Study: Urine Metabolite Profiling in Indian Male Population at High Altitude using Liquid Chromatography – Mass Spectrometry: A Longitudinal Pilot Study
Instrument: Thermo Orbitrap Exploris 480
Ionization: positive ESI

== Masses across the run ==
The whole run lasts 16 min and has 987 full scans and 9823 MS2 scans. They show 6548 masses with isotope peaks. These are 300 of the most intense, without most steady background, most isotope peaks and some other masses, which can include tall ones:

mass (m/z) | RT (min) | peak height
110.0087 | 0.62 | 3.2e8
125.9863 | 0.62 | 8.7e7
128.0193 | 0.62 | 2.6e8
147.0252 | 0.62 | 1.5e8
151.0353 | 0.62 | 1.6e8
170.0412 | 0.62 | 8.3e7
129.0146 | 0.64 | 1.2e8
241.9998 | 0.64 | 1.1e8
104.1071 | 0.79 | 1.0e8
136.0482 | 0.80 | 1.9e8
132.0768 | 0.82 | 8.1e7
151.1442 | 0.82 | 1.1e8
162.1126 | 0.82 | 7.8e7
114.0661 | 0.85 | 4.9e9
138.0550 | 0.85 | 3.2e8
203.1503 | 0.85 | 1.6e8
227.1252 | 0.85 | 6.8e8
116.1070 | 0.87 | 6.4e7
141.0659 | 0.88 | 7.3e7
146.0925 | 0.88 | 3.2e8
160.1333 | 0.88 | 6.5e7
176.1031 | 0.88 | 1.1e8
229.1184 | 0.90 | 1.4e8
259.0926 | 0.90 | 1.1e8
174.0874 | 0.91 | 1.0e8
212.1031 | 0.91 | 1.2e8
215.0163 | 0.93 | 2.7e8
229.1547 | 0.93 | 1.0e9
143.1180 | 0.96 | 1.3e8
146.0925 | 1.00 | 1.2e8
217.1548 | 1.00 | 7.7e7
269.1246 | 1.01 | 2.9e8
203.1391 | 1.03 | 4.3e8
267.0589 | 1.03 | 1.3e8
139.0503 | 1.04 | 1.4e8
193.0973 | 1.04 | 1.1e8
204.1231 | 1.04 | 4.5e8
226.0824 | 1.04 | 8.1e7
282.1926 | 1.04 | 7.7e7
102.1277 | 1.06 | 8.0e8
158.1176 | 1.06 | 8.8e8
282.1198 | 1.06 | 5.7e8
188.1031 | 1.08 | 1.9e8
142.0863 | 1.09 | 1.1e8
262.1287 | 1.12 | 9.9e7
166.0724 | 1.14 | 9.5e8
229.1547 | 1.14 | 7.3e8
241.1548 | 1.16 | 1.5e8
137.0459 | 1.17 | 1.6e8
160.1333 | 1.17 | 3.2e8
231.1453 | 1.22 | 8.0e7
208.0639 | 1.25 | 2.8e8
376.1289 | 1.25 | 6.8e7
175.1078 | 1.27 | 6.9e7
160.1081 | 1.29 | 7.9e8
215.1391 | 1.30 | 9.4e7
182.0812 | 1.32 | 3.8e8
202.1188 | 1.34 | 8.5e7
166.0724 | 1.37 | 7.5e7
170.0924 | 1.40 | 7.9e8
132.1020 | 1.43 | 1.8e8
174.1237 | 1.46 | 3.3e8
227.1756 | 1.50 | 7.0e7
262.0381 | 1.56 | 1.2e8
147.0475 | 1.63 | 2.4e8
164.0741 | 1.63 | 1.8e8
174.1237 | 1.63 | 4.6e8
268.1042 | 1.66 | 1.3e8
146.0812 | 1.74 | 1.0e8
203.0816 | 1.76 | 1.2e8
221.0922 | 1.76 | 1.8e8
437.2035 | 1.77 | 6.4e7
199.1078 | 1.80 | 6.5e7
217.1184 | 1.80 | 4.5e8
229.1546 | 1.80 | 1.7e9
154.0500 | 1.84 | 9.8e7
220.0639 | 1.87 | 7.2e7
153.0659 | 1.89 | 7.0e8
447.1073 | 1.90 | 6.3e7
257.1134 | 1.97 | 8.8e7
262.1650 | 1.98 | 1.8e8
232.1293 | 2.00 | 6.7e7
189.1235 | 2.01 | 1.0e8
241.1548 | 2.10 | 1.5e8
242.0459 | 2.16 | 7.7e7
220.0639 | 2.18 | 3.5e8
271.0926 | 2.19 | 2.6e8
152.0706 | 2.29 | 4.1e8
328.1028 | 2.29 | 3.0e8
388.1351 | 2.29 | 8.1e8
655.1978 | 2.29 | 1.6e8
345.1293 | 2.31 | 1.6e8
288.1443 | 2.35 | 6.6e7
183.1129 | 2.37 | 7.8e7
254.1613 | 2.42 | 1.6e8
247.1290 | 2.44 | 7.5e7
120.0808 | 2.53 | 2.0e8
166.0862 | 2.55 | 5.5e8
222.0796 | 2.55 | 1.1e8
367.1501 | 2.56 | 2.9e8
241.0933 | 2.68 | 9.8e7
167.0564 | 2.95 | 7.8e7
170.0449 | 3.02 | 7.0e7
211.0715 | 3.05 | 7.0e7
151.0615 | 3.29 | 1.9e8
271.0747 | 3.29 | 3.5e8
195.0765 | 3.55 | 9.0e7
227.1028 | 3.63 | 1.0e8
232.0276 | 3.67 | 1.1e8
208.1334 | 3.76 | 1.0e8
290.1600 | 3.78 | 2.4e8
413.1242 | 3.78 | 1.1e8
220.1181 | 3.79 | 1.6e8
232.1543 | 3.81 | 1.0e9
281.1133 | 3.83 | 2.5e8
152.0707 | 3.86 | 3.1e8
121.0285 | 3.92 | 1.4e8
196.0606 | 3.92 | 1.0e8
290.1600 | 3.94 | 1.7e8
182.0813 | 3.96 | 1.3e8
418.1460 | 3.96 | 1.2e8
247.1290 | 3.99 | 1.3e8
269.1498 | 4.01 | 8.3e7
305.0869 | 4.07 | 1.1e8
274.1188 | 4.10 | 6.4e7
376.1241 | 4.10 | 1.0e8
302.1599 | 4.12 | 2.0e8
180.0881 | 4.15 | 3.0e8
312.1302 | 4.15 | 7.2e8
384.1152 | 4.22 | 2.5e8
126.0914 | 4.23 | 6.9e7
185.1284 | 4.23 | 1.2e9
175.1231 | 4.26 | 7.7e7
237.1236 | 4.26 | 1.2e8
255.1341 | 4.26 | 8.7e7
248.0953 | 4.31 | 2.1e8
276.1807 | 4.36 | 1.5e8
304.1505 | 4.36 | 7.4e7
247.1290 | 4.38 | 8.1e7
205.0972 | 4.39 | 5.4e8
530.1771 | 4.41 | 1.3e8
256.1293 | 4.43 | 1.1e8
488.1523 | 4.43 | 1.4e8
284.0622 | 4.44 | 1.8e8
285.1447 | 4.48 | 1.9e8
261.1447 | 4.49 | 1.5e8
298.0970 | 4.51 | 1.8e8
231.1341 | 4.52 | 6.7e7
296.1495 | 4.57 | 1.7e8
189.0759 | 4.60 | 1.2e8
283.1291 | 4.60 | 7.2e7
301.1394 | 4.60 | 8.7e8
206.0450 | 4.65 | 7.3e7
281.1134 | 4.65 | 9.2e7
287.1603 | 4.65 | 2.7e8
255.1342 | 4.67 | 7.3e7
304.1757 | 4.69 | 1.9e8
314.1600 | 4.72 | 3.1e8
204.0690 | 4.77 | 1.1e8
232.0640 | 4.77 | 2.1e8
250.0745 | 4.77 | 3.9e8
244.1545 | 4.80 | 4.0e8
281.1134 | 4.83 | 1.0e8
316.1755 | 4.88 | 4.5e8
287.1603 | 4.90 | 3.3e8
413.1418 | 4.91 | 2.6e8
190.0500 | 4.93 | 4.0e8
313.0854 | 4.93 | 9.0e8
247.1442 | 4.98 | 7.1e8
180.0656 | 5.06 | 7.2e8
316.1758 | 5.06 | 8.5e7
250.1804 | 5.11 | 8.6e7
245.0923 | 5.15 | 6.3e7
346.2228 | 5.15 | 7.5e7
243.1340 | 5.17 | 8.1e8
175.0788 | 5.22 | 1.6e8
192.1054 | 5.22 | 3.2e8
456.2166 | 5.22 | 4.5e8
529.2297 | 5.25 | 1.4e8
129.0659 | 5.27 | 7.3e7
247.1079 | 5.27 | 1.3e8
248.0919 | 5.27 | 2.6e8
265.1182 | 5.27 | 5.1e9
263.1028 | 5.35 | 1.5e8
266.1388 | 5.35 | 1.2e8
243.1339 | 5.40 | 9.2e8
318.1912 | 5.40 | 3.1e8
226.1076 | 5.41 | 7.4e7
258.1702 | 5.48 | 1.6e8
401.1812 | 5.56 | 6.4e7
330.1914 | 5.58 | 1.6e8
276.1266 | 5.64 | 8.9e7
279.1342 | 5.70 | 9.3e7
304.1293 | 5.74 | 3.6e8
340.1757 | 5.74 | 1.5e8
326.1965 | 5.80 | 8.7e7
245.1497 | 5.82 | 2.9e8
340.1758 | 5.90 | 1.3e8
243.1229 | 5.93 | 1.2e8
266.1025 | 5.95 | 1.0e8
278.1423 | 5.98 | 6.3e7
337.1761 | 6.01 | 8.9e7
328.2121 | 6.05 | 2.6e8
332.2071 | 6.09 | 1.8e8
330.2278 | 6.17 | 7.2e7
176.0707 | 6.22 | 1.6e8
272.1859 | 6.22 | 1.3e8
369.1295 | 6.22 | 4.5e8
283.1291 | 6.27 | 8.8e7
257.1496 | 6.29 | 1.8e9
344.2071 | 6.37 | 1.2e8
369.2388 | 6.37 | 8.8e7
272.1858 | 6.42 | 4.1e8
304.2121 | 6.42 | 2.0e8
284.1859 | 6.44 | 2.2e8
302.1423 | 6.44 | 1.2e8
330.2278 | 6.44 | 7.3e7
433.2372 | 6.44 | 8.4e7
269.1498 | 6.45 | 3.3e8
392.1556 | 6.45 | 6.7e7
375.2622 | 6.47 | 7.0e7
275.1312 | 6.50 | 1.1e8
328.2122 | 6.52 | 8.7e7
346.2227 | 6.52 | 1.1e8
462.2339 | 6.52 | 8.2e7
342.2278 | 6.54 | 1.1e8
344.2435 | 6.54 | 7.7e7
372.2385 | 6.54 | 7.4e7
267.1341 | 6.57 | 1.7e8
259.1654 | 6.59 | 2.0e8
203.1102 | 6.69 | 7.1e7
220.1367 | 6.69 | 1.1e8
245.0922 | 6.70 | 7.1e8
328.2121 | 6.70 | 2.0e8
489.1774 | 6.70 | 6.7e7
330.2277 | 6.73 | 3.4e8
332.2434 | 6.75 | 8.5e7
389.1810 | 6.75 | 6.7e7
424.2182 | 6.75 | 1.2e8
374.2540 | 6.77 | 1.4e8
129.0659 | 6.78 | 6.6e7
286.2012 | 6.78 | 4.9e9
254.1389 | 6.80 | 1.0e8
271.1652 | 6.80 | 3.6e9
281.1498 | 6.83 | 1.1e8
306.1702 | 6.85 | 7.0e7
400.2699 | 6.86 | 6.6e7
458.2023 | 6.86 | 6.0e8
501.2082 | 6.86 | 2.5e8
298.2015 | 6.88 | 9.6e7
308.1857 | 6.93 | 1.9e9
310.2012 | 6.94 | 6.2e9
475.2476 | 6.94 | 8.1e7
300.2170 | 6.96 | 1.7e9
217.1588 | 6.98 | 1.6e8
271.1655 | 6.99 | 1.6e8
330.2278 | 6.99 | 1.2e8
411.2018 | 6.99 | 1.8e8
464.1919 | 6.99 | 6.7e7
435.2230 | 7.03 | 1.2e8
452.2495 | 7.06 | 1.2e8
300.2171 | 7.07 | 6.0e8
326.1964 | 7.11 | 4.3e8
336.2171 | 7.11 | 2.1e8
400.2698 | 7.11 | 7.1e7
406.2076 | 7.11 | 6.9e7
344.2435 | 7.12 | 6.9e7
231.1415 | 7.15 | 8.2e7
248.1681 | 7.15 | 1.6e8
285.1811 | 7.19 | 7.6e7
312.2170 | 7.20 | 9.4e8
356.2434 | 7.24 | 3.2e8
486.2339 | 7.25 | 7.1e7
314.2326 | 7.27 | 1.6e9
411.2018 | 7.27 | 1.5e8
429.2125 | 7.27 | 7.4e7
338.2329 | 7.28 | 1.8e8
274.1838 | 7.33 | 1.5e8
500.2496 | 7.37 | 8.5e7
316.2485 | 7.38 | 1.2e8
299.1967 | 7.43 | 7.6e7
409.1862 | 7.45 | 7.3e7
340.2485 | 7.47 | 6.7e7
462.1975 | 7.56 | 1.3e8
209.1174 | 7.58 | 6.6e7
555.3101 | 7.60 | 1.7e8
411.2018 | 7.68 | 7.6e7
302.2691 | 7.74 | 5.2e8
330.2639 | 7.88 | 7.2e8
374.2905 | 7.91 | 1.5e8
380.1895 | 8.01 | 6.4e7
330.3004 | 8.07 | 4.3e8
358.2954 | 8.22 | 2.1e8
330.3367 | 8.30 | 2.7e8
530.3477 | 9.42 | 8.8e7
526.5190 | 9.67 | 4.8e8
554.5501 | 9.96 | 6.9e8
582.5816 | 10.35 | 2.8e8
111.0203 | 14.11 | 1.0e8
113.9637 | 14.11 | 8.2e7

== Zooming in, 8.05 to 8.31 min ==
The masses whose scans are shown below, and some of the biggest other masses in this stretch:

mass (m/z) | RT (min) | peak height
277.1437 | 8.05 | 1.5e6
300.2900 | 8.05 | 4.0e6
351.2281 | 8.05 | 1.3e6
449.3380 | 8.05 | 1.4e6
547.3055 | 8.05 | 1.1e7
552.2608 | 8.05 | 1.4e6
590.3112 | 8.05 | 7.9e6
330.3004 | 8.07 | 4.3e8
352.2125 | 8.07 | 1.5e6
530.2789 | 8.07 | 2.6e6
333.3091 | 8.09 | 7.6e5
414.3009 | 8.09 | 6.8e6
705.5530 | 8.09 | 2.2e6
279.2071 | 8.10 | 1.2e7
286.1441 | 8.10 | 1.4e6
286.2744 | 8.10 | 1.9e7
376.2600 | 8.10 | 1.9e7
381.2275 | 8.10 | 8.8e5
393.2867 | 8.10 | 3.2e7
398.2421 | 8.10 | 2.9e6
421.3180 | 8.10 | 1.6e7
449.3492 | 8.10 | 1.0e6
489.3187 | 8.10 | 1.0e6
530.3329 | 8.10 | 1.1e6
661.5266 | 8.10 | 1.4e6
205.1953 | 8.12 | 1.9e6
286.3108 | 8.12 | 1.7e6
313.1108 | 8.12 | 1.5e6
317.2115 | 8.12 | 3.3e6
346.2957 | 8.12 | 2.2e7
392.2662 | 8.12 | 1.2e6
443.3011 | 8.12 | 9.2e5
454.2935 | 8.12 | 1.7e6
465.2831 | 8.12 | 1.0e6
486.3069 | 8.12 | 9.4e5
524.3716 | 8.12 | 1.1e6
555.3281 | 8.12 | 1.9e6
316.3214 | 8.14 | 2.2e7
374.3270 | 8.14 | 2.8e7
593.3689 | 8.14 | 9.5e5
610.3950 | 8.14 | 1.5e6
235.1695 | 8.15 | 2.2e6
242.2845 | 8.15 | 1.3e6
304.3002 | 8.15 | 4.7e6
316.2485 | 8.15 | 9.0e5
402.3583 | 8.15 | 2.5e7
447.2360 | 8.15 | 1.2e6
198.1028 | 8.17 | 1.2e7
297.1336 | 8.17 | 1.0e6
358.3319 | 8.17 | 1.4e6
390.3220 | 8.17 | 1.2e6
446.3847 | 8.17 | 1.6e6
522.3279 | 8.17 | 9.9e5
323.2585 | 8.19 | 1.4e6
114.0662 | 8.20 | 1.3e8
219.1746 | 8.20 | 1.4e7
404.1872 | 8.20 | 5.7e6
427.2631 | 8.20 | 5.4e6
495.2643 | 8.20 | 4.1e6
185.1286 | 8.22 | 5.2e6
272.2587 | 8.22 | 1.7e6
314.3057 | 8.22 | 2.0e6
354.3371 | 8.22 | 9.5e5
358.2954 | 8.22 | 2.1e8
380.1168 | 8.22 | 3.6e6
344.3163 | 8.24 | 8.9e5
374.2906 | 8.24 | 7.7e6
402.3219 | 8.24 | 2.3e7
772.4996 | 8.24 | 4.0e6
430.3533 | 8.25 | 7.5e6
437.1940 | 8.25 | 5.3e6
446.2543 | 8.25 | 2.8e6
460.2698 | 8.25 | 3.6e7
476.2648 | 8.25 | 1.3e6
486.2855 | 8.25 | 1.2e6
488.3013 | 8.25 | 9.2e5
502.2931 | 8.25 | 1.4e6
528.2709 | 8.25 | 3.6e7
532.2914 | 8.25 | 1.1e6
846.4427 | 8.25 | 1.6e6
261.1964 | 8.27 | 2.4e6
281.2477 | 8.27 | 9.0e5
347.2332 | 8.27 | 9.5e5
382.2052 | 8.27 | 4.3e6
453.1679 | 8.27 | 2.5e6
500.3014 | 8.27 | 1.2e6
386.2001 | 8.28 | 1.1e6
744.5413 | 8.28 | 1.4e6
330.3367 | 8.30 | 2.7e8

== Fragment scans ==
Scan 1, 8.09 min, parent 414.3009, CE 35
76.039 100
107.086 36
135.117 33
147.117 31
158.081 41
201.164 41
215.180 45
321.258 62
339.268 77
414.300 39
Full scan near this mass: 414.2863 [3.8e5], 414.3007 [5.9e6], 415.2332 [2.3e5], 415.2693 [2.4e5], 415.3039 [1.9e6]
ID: Ion formula C26H40NO3+; adduct and structure open. Class: Steroids and steroid derivatives.
Peaks:
414.300 = precursor
339.268 = C24H35O+ (C2H5NO2 lost)
321.258 = C24H33+ (C2H7NO3 lost)
215.180 = C16H23+
201.164 = C15H21+
158.081 = C7H12NO3+
147.117 = C11H15+
135.117 = C10H15+
107.086 = C8H11+
76.039 = C2H6NO2+

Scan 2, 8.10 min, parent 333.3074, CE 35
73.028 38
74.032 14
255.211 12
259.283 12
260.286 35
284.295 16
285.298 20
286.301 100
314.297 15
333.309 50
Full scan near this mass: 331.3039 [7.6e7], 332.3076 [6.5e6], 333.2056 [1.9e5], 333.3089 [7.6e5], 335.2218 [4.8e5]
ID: Small ions: 73.028 C3H5O2+. No formula scored well. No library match.

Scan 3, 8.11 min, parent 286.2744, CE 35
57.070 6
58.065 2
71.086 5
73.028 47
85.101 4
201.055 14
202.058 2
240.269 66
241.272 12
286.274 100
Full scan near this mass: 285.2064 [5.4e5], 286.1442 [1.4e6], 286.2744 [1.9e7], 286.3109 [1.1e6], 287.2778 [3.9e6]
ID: C17H36NO2+; most likely C17H35NO2 as [M+H]+. No structure assigned.
Structure candidates for C17H35NO2 [M+H]+, most likely first:
2-(tetradecylamino)propanoic acid, CCCCCCCCCCCCCCNC(C)C(=O)O (0.10)
something else (0.90)
Peaks:
286.274 = precursor
240.269 = C16H34N+ (CH2O2 lost)
85.101 = C6H13+
73.028 = C3H5O2+
71.086 = C5H11+
57.070 = C4H9+

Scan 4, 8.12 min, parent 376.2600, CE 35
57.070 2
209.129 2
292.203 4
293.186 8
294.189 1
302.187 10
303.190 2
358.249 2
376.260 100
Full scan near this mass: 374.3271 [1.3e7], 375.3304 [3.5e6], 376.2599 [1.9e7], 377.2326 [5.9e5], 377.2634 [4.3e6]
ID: Ion formula C21H34N3O3+; adduct and structure open. Class: Benzene and substituted derivatives.
Peaks:
376.260 = precursor
358.249 = C21H32N3O2+ (H2O lost)
302.187 = C17H24N3O2+ (C4H10O lost)
293.186 = C16H25N2O3+ (C5H9N lost)
292.203 = C16H26N3O2+ (C5H8O lost)
209.129 = C11H17N2O2+
57.070 = C4H9+

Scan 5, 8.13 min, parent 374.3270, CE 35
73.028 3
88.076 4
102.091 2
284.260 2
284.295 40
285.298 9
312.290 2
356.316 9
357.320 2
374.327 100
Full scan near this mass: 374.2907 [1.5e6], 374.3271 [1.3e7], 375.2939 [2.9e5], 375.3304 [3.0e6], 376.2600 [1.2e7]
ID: Ion formula probably C21H44NO4+.
Peaks:
374.327 = precursor
356.316 = C21H42NO3+ (H2O lost)
312.290 = C19H38NO2+ (C2H6O2 lost)
284.295 = C18H38NO+ (C3H6O3 lost)
102.091 = C5H12NO+
88.076 = C4H10NO+
73.028 = C3H5O2+

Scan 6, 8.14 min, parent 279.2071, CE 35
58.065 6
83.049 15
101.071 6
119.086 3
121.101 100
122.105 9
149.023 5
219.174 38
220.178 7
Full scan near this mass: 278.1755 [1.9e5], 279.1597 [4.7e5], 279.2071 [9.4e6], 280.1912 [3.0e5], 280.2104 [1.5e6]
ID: Ion formula probably C16H27N2O2+.
Peaks:
219.174 = C15H23O+ (CH4N2O lost)
121.101 = C9H13+
101.071 = C4H9N2O+
83.049 = C5H7O+
58.065 = C3H8N+

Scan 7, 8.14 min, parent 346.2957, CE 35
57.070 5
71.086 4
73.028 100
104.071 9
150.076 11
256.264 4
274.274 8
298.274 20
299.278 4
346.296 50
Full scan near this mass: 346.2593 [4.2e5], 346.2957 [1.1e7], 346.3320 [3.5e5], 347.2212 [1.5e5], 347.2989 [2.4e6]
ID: Ion formula probably C19H40NO4+.
Peaks:
346.296 = precursor
298.274 = C18H36NO2+ (CH4O2 lost)
274.274 = C16H36NO2+ (C3H4O2 lost)
256.264 = C16H34NO+ (C3H6O3 lost)
150.076 = C5H12NO4+
104.071 = C4H10NO2+
73.028 = C3H5O2+
57.070 = C4H9+

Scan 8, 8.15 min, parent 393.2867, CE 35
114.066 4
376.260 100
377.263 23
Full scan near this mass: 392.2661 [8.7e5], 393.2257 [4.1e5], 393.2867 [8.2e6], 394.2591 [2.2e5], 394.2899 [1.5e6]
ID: Elutes with scan 4, and the two masses fit one molecule, C21H33N3O3, as [M+H]+ there and [M+NH4]+ here. That would make the ion C21H37N4O3+.
Peaks:
376.260 = C21H34N3O3+ (NH3 lost)

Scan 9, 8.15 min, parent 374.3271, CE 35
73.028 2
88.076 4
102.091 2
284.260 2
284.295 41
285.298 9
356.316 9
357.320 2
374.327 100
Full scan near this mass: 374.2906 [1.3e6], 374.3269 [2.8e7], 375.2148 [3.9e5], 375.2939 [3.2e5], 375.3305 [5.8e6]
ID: Ion formula probably C21H44NO4+.
Peaks:
374.327 = precursor
356.316 = C21H42NO3+ (H2O lost)
284.295 = C18H38NO+ (C3H6O3 lost)
102.091 = C5H12NO+
88.076 = C4H10NO+
73.028 = C3H5O2+

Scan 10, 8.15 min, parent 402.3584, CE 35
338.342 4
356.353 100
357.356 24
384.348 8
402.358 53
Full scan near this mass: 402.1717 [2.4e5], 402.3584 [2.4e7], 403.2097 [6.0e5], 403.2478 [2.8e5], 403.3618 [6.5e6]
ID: C23H48NO4+; most likely C23H47NO4 as [M+H]+. No structure assigned.
Structure candidates for C23H47NO4 [M+H]+, most likely first:
CCCCCCCCCCCCCCCCCC(C(=O)O)N(CCO)CCO (in silico) (0.15)
something else (0.85)
Peaks:
402.358 = precursor
384.348 = C23H46NO3+ (H2O lost)
356.353 = C22H46NO2+ (CH2O2 lost)
338.342 = C22H44NO+ (CH2O2 + H2O lost)

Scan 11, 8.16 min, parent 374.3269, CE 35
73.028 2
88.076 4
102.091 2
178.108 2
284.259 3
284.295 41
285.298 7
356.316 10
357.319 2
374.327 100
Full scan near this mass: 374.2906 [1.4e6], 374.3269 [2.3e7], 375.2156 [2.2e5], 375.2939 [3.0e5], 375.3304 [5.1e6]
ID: Ion formula probably C21H44NO4+.
Peaks:
374.327 = precursor
356.316 = C21H42NO3+ (H2O lost)
284.295 = C18H38NO+ (C3H6O3 lost)
284.259 = C17H34NO2+ (C4H10O2 lost)
102.091 = C5H12NO+
88.076 = C4H10NO+
73.028 = C3H5O2+

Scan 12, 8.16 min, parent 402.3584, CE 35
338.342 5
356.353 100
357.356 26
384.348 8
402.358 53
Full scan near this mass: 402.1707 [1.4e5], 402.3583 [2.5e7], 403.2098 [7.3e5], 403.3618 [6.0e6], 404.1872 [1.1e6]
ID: C23H48NO4+; most likely C23H47NO4 as [M+H]+. No structure assigned.
Structure candidates for C23H47NO4 [M+H]+, most likely first:
CCCCCCCCCCCCCCCCCC(C(=O)O)N(CCO)CCO (in silico) (0.15)
something else (0.85)
Peaks:
402.358 = precursor
384.348 = C23H46NO3+ (H2O lost)
356.353 = C22H46NO2+ (CH2O2 lost)
338.342 = C22H44NO+ (CH2O2 + H2O lost)

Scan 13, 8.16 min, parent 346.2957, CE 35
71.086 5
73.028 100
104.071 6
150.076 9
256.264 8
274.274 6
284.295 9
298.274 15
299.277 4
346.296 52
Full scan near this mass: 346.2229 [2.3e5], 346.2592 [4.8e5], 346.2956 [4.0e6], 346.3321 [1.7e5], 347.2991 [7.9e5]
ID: Ion formula probably C19H40NO4+.
Peaks:
346.296 = precursor
298.274 = C18H36NO2+ (CH4O2 lost)
284.295 = C18H38NO+ (CH2O3 lost)
274.274 = C16H36NO2+ (C3H4O2 lost)
256.264 = C16H34NO+ (C3H6O3 lost)
150.076 = C5H12NO4+
104.071 = C4H10NO2+
73.028 = C3H5O2+
71.086 = C5H11+

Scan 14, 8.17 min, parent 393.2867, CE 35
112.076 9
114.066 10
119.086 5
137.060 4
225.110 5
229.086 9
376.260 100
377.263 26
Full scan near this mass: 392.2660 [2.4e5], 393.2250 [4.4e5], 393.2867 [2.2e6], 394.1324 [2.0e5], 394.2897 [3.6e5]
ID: Appears at about the same time as scan 4, and together they fit one molecule, C21H33N3O3, as [M+H]+ there and [M+NH4]+ here. So this ion is probably C21H37N4O3+.
Peaks:
376.260 = C21H34N3O3+ (NH3 lost)
137.060 = C8H9O2+
119.086 = C9H11+
114.066 = C4H8N3O+
112.076 = C6H10NO+

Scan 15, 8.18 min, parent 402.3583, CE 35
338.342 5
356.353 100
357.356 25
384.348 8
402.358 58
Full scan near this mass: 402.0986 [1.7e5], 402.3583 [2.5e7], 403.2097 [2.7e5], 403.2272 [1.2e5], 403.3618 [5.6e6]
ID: C23H48NO4+; most likely C23H47NO4 as [M+H]+. No structure assigned.
Structure candidates for C23H47NO4 [M+H]+, most likely first:
CCCCCCCCCCCCCCCCCC(C(=O)O)N(CCO)CCO (in silico) (0.15)
something else (0.85)
Peaks:
402.358 = precursor
384.348 = C23H46NO3+ (H2O lost)
356.353 = C22H46NO2+ (CH2O2 lost)
338.342 = C22H44NO+ (CH2O2 + H2O lost)

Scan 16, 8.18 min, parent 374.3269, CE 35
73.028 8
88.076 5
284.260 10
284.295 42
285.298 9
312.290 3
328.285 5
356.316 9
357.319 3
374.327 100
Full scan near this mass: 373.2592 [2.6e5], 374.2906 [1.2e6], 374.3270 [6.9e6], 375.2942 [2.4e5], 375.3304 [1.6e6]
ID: Ion formula probably C21H44NO4+.
Peaks:
374.327 = precursor
356.316 = C21H42NO3+ (H2O lost)
328.285 = C19H38NO3+ (C2H6O lost)
312.290 = C19H38NO2+ (C2H6O2 lost)
284.295 = C18H38NO+ (C3H6O3 lost)
88.076 = C4H10NO+
73.028 = C3H5O2+

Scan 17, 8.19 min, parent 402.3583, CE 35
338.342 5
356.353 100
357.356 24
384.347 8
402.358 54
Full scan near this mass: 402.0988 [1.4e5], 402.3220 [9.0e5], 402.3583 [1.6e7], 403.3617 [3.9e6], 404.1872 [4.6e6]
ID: C23H48NO4+; most likely C23H47NO4 as [M+H]+. No structure assigned.
Structure candidates for C23H47NO4 [M+H]+, most likely first:
CCCCCCCCCCCCCCCCCC(C(=O)O)N(CCO)CCO (in silico) (0.15)
something else (0.85)
Peaks:
402.358 = precursor
384.347 = C23H46NO3+ (H2O lost)
356.353 = C22H46NO2+ (CH2O2 lost)
338.342 = C22H44NO+ (CH2O2 + H2O lost)

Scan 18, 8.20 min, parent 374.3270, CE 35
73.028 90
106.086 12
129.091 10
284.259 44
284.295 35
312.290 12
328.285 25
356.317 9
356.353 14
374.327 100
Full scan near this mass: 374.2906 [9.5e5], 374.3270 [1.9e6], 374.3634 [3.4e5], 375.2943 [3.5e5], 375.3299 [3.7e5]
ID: Ion formula probably C21H44NO4+.
Peaks:
374.327 = precursor
356.317 = C21H42NO3+ (H2O lost)
328.285 = C19H38NO3+ (C2H6O lost)
312.290 = C19H38NO2+ (C2H6O2 lost)
284.295 = C18H38NO+ (C3H6O3 lost)
284.259 = C17H34NO2+ (C4H10O2 lost)
129.091 = C7H13O2+
106.086 = C4H12NO2+
73.028 = C3H5O2+

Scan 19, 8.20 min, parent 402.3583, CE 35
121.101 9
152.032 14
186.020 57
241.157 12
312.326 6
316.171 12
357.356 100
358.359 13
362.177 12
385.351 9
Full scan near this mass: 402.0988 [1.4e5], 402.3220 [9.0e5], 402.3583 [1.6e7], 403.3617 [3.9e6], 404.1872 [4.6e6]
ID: Ion formula probably C23H48NO4+. A better scan would help confirm this. Much of the strong signal is not assigned to this ion.

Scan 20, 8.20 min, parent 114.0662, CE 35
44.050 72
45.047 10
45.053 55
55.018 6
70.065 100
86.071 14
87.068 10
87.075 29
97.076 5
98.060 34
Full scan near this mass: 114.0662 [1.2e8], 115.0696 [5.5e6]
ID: C4H8N3O+; most likely C4H7N3O as [M+H]+. No structure assigned.

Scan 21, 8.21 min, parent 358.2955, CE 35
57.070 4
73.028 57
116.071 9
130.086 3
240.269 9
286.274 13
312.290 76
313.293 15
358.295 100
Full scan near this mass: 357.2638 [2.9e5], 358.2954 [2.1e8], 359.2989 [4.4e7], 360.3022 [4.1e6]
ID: Ion formula probably C20H40NO4+.
Peaks:
358.295 = precursor
312.290 = C19H38NO2+ (CH2O2 lost)
286.274 = C17H36NO2+ (C3H4O2 lost)
240.269 = C16H34N+
116.071 = C5H10NO2+
73.028 = C3H5O2+
57.070 = C4H9+

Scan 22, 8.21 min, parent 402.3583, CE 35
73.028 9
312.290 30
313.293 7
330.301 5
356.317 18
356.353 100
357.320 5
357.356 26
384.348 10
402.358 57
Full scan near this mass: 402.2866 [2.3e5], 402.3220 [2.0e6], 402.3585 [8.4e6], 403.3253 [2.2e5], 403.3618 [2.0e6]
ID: C23H48NO4+; most likely C23H47NO4 as [M+H]+. No structure assigned.
Structure candidates for C23H47NO4 [M+H]+, most likely first:
CCCCCCCCCCCCCCCCCC(C(=O)O)N(CCO)CCO (in silico) (0.15)
something else (0.85)
Peaks:
402.358 = precursor
384.348 = C23H46NO3+ (H2O lost)
356.353 = C22H46NO2+ (CH2O2 lost)
356.317 = C21H42NO3+ (C2H6O lost)
330.301 = C19H40NO3+ (C4H8O lost)
312.290 = C19H38NO2+ (C4H10O2 lost)
73.028 = C3H5O2+

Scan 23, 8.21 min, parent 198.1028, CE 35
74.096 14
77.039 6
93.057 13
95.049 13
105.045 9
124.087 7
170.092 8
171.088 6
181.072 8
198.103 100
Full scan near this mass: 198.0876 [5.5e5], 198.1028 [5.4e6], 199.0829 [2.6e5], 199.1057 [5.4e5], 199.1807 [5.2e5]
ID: C12H12N3+; most likely C12H11N3 as [M+H]+. No structure assigned.

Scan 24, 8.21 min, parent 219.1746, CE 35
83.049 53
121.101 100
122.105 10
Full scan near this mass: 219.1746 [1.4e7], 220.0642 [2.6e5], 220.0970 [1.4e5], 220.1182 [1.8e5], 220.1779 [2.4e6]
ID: Ion formula C15H23O+; adduct and structure open. Class: Prenol lipids.
Peaks:
121.101 = C9H13+ (C6H10O lost)
83.049 = C5H7O+

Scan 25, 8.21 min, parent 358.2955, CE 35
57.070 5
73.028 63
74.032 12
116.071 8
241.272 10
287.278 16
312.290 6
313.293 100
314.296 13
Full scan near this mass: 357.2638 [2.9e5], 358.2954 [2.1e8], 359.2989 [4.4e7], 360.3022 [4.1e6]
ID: Small ions: 116.071 C5H10NO2+, 73.028 C3H5O2+, 57.070 C4H9+. No formula scored well. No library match.

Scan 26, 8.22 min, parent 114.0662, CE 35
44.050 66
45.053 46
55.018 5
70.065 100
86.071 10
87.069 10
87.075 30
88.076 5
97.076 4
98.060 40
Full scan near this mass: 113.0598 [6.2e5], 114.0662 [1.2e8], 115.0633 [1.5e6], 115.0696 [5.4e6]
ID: C4H8N3O+; most likely C4H7N3O as [M+H]+. No structure assigned.

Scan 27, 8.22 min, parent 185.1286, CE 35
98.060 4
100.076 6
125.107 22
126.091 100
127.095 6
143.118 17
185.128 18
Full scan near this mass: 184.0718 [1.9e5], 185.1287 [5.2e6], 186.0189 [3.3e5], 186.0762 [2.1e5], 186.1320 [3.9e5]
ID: Ion formula C9H17N2O2+; adduct and structure open.
Peaks:
185.128 = precursor
143.118 = C7H15N2O+ (C2H2O lost)
126.091 = C7H12NO+ (C2H5NO lost)
125.107 = C7H13N2+ (C2H4O2 lost)
100.076 = C5H10NO+ (C4H7NO lost)

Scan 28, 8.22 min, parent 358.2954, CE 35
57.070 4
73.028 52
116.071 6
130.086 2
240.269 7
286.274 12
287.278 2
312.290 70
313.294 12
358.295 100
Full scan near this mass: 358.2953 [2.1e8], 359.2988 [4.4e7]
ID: Ion formula probably C20H40NO4+.
Peaks:
358.295 = precursor
312.290 = C19H38NO2+ (CH2O2 lost)
286.274 = C17H36NO2+ (C3H4O2 lost)
240.269 = C16H34N+
116.071 = C5H10NO2+
73.028 = C3H5O2+
57.070 = C4H9+

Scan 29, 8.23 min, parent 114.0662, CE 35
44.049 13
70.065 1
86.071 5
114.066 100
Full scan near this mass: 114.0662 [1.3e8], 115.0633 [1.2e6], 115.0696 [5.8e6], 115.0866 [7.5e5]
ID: C4H8N3O+; most likely C4H7N3O as [M+H]+. No structure assigned.
Structure candidates for C4H7N3O [M+H]+, most likely first:
Creatinine, CN1CC(=O)NC1=N (0.30)
something else (0.70)
Peaks:
114.066 = precursor
86.071 = C3H8N3+ (CO lost)
44.049 = C2H6N+ (C2H2N2O lost)

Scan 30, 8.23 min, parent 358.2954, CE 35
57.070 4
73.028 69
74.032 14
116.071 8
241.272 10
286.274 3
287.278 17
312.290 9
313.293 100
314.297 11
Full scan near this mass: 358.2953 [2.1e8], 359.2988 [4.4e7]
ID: Ion formula probably C20H40NO4+. This spectrum alone may not be enough to confirm it. Much of the strong signal is not assigned to this ion.

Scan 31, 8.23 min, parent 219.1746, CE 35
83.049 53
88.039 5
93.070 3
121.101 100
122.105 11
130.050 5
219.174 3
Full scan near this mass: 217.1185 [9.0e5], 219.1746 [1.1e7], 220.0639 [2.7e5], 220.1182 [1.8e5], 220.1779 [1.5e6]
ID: Ion formula C15H23O+; adduct and structure open. Class: Prenol lipids.
Structure candidates for C15H22O [M+H]+, most likely first:
Curlone, C=C1C=CC(C(C)CC(=O)C=C(C)C)CC1 (0.43)
something else (0.57)
Peaks:
219.174 = precursor
121.101 = C9H13+ (C6H10O lost)
83.049 = C5H7O+

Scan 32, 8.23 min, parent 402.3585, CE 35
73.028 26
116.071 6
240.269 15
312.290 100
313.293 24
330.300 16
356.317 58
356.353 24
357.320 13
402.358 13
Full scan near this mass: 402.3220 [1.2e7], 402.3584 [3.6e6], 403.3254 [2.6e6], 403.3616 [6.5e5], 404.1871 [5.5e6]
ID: Ion formula probably C23H48NO4+. The spectrum may be mixed.
Peaks:
402.358 = precursor
356.353 = C22H46NO2+ (CH2O2 lost)
356.317 = C21H42NO3+ (C2H6O lost)
330.300 = C19H40NO3+ (C4H8O lost)
312.290 = C19H38NO2+ (C4H10O2 lost)
240.269 = C16H34N+
116.071 = C5H10NO2+
73.028 = C3H5O2+

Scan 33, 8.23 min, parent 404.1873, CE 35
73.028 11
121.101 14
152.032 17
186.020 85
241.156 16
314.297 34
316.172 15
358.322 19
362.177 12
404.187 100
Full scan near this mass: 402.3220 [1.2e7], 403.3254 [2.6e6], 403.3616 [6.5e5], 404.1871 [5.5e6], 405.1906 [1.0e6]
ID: C20H31NNaO4S+; most likely C20H31NO4S as [M+Na]+. No structure assigned.
Peaks:
404.187 = precursor
362.177 = C18H29NNaO3S+ (C2H2O lost)
316.172 = C17H27NNaOS+ (C3H4O3 lost)
241.156 = C15H22NaO+
186.020 = C5H9NNaO3S+
152.032 = C5H7NNaO3+
121.101 = C9H13+
73.028 = C3H5O2+

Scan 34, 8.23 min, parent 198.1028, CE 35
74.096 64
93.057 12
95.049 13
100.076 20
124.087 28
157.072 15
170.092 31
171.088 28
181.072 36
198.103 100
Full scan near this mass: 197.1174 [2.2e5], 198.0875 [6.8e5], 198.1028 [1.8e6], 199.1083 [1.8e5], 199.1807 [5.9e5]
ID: C12H12N3+; most likely C12H11N3 as [M+H]+. No structure assigned.

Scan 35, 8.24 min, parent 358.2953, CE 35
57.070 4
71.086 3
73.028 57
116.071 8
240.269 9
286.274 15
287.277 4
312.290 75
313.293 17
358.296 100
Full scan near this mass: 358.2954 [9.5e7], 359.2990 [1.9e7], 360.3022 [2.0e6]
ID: Ion formula probably C20H40NO4+.
Peaks:
358.296 = precursor
312.290 = C19H38NO2+ (CH2O2 lost)
286.274 = C17H36NO2+ (C3H4O2 lost)
240.269 = C16H34N+
116.071 = C5H10NO2+
73.028 = C3H5O2+
57.070 = C4H9+

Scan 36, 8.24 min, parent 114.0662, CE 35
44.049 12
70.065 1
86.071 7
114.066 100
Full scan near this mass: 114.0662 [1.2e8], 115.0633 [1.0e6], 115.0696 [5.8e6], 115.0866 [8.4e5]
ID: C4H8N3O+; most likely C4H7N3O as [M+H]+. No structure assigned.
Structure candidates for C4H7N3O [M+H]+, most likely first:
Creatinine, CN1CC(=O)NC1=N (0.36)
something else (0.64)
Peaks:
114.066 = precursor
86.071 = C3H8N3+ (CO lost)
44.049 = C2H6N+ (C2H2N2O lost)

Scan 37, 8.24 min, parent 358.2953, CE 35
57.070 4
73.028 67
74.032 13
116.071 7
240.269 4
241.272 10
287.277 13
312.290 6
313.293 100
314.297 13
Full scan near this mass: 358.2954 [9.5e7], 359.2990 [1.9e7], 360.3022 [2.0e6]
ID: Small ions: 116.071 C5H10NO2+, 73.028 C3H5O2+. No formula scored well. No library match.

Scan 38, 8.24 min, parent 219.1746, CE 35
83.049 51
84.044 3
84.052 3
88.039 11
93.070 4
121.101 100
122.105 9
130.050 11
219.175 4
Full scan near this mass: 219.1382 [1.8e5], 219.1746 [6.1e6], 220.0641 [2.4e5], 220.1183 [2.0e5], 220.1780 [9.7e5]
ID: Ion formula C15H23O+; adduct and structure open.
Peaks:
219.175 = precursor
121.101 = C9H13+ (C6H10O lost)
83.049 = C5H7O+

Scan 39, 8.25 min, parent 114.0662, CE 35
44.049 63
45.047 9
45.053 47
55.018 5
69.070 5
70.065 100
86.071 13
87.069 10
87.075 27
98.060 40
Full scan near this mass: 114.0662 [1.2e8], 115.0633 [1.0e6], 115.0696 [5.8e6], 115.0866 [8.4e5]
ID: C4H8N3O+; most likely C4H7N3O as [M+H]+. No structure assigned.

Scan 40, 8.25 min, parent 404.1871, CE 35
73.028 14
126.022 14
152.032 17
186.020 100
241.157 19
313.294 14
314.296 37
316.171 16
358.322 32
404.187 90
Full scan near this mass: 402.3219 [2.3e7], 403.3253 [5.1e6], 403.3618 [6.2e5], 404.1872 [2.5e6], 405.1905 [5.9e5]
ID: C20H31NNaO4S+; most likely C20H31NO4S as [M+Na]+. No structure assigned.
Peaks:
404.187 = precursor
316.171 = C17H27NNaOS+ (C3H4O3 lost)
241.157 = C15H22NaO+
186.020 = C5H9NNaO3S+
152.032 = C5H7NNaO3+
126.022 = C2H8NO3S+
73.028 = C3H5O2+

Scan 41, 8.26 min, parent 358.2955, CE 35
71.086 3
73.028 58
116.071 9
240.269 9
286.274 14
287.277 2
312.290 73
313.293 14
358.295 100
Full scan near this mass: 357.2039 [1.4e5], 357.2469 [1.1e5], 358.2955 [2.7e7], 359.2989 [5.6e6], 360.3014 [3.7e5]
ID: Ion formula probably C20H40NO4+.
Peaks:
358.295 = precursor
312.290 = C19H38NO2+ (CH2O2 lost)
286.274 = C17H36NO2+ (C3H4O2 lost)
240.269 = C16H34N+
116.071 = C5H10NO2+
73.028 = C3H5O2+
71.086 = C5H11+

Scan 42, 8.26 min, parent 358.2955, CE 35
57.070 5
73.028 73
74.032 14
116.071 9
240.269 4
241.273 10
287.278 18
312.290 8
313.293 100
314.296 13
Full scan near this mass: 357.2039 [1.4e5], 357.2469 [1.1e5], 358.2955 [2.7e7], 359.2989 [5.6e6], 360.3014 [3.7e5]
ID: Small ions: 116.071 C5H10NO2+, 73.028 C3H5O2+. No formula scored well. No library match.

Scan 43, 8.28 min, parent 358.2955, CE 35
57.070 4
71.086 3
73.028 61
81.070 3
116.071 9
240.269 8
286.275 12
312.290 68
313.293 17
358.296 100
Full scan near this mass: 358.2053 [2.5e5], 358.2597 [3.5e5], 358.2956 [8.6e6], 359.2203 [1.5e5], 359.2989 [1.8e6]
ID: Ion formula probably C20H40NO4+.
Peaks:
358.296 = precursor
312.290 = C19H38NO2+ (CH2O2 lost)
286.275 = C17H36NO2+ (C3H4O2 lost)
240.269 = C16H34N+
116.071 = C5H10NO2+
73.028 = C3H5O2+
71.086 = C5H11+
57.070 = C4H9+

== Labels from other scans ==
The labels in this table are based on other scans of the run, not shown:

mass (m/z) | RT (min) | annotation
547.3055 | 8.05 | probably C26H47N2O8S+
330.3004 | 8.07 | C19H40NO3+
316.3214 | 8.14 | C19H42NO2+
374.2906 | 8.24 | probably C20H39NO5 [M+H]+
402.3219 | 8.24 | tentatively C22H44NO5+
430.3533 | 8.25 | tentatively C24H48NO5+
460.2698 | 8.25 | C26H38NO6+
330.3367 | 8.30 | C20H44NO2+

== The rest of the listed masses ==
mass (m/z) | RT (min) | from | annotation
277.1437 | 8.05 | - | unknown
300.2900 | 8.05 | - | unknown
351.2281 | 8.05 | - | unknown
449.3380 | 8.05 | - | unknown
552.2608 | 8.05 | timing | probably [M+Na]+ of the molecule that gives 547.3055 (C26H43NO8S)
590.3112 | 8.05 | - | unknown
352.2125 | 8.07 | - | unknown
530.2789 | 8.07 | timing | probably [M+H]+ of the molecule that gives 547.3055 (C26H43NO8S)
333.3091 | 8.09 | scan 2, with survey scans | probably an isotope peak of 330.3004
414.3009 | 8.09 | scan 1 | C26H40NO3+
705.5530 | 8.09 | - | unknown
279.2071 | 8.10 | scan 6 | tentatively C16H27N2O2+
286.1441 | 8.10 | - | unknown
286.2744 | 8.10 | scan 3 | probably C17H35NO2 [M+H]+
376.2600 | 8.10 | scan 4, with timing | probably [M+H]+ of the molecule that gives 393.2867 (tentatively C21H33N3O3)
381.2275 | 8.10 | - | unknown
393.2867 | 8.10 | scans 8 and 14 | tentatively C21H37N4O3+, which with 376.2600 and 398.2421 fits [M+NH4]+ of C21H33N3O3
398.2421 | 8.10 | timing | probably [M+Na]+ of the molecule that gives 393.2867 (tentatively C21H33N3O3)
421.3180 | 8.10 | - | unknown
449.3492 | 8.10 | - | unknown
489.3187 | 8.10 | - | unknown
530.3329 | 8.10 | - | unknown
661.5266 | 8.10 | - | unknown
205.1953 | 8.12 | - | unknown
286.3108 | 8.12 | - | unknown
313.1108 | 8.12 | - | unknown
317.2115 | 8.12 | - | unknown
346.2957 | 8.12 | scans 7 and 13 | tentatively C19H40NO4+
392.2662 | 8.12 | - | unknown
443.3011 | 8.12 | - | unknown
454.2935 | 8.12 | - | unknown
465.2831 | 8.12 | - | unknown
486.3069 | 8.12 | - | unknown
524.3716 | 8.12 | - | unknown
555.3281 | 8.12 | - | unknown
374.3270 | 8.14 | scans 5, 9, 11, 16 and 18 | tentatively C21H44NO4+
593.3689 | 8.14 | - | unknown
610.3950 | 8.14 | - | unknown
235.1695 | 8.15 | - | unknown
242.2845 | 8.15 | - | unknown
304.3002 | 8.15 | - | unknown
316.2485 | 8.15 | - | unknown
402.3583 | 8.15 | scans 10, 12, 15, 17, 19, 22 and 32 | probably C23H47NO4 [M+H]+
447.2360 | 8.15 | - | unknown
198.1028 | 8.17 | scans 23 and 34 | probably C12H11N3 [M+H]+
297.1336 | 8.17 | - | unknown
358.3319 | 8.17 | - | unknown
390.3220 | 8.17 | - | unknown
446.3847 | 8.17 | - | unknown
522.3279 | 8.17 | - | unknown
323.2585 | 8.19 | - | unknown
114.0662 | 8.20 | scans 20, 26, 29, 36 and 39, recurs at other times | probably C4H7N3O [M+H]+ (perhaps background, or a peak's tail)
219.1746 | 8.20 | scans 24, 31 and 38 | C15H23O+
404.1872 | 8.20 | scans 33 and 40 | probably C20H31NO4S [M+Na]+
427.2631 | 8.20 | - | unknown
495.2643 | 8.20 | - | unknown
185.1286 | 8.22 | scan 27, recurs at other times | C9H17N2O2+ (perhaps background, or a peak's tail)
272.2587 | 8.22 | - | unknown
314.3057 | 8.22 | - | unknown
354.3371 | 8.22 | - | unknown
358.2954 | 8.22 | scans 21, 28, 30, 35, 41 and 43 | tentatively C20H40NO4+
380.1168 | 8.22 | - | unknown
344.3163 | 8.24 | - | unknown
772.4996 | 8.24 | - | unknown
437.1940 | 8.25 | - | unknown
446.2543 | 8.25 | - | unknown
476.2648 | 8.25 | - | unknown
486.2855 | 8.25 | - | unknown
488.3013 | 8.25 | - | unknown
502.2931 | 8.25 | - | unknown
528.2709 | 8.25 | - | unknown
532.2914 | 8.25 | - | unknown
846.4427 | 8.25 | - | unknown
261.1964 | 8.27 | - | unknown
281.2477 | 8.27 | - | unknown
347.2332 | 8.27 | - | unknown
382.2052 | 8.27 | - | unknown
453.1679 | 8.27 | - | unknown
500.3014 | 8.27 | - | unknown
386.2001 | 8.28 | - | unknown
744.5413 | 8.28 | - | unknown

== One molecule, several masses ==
- At 8.05 min, 3 masses probably come from one molecule, C26H43NO8S: 547.3055 [M+NH4]+, 530.2789 [M+H]+ and 552.2608 [M+Na]+.
- At 8.10 min, 3 masses probably come from one molecule, C21H33N3O3: 393.2867 [M+NH4]+, 376.2600 [M+H]+ and 398.2421 [M+Na]+.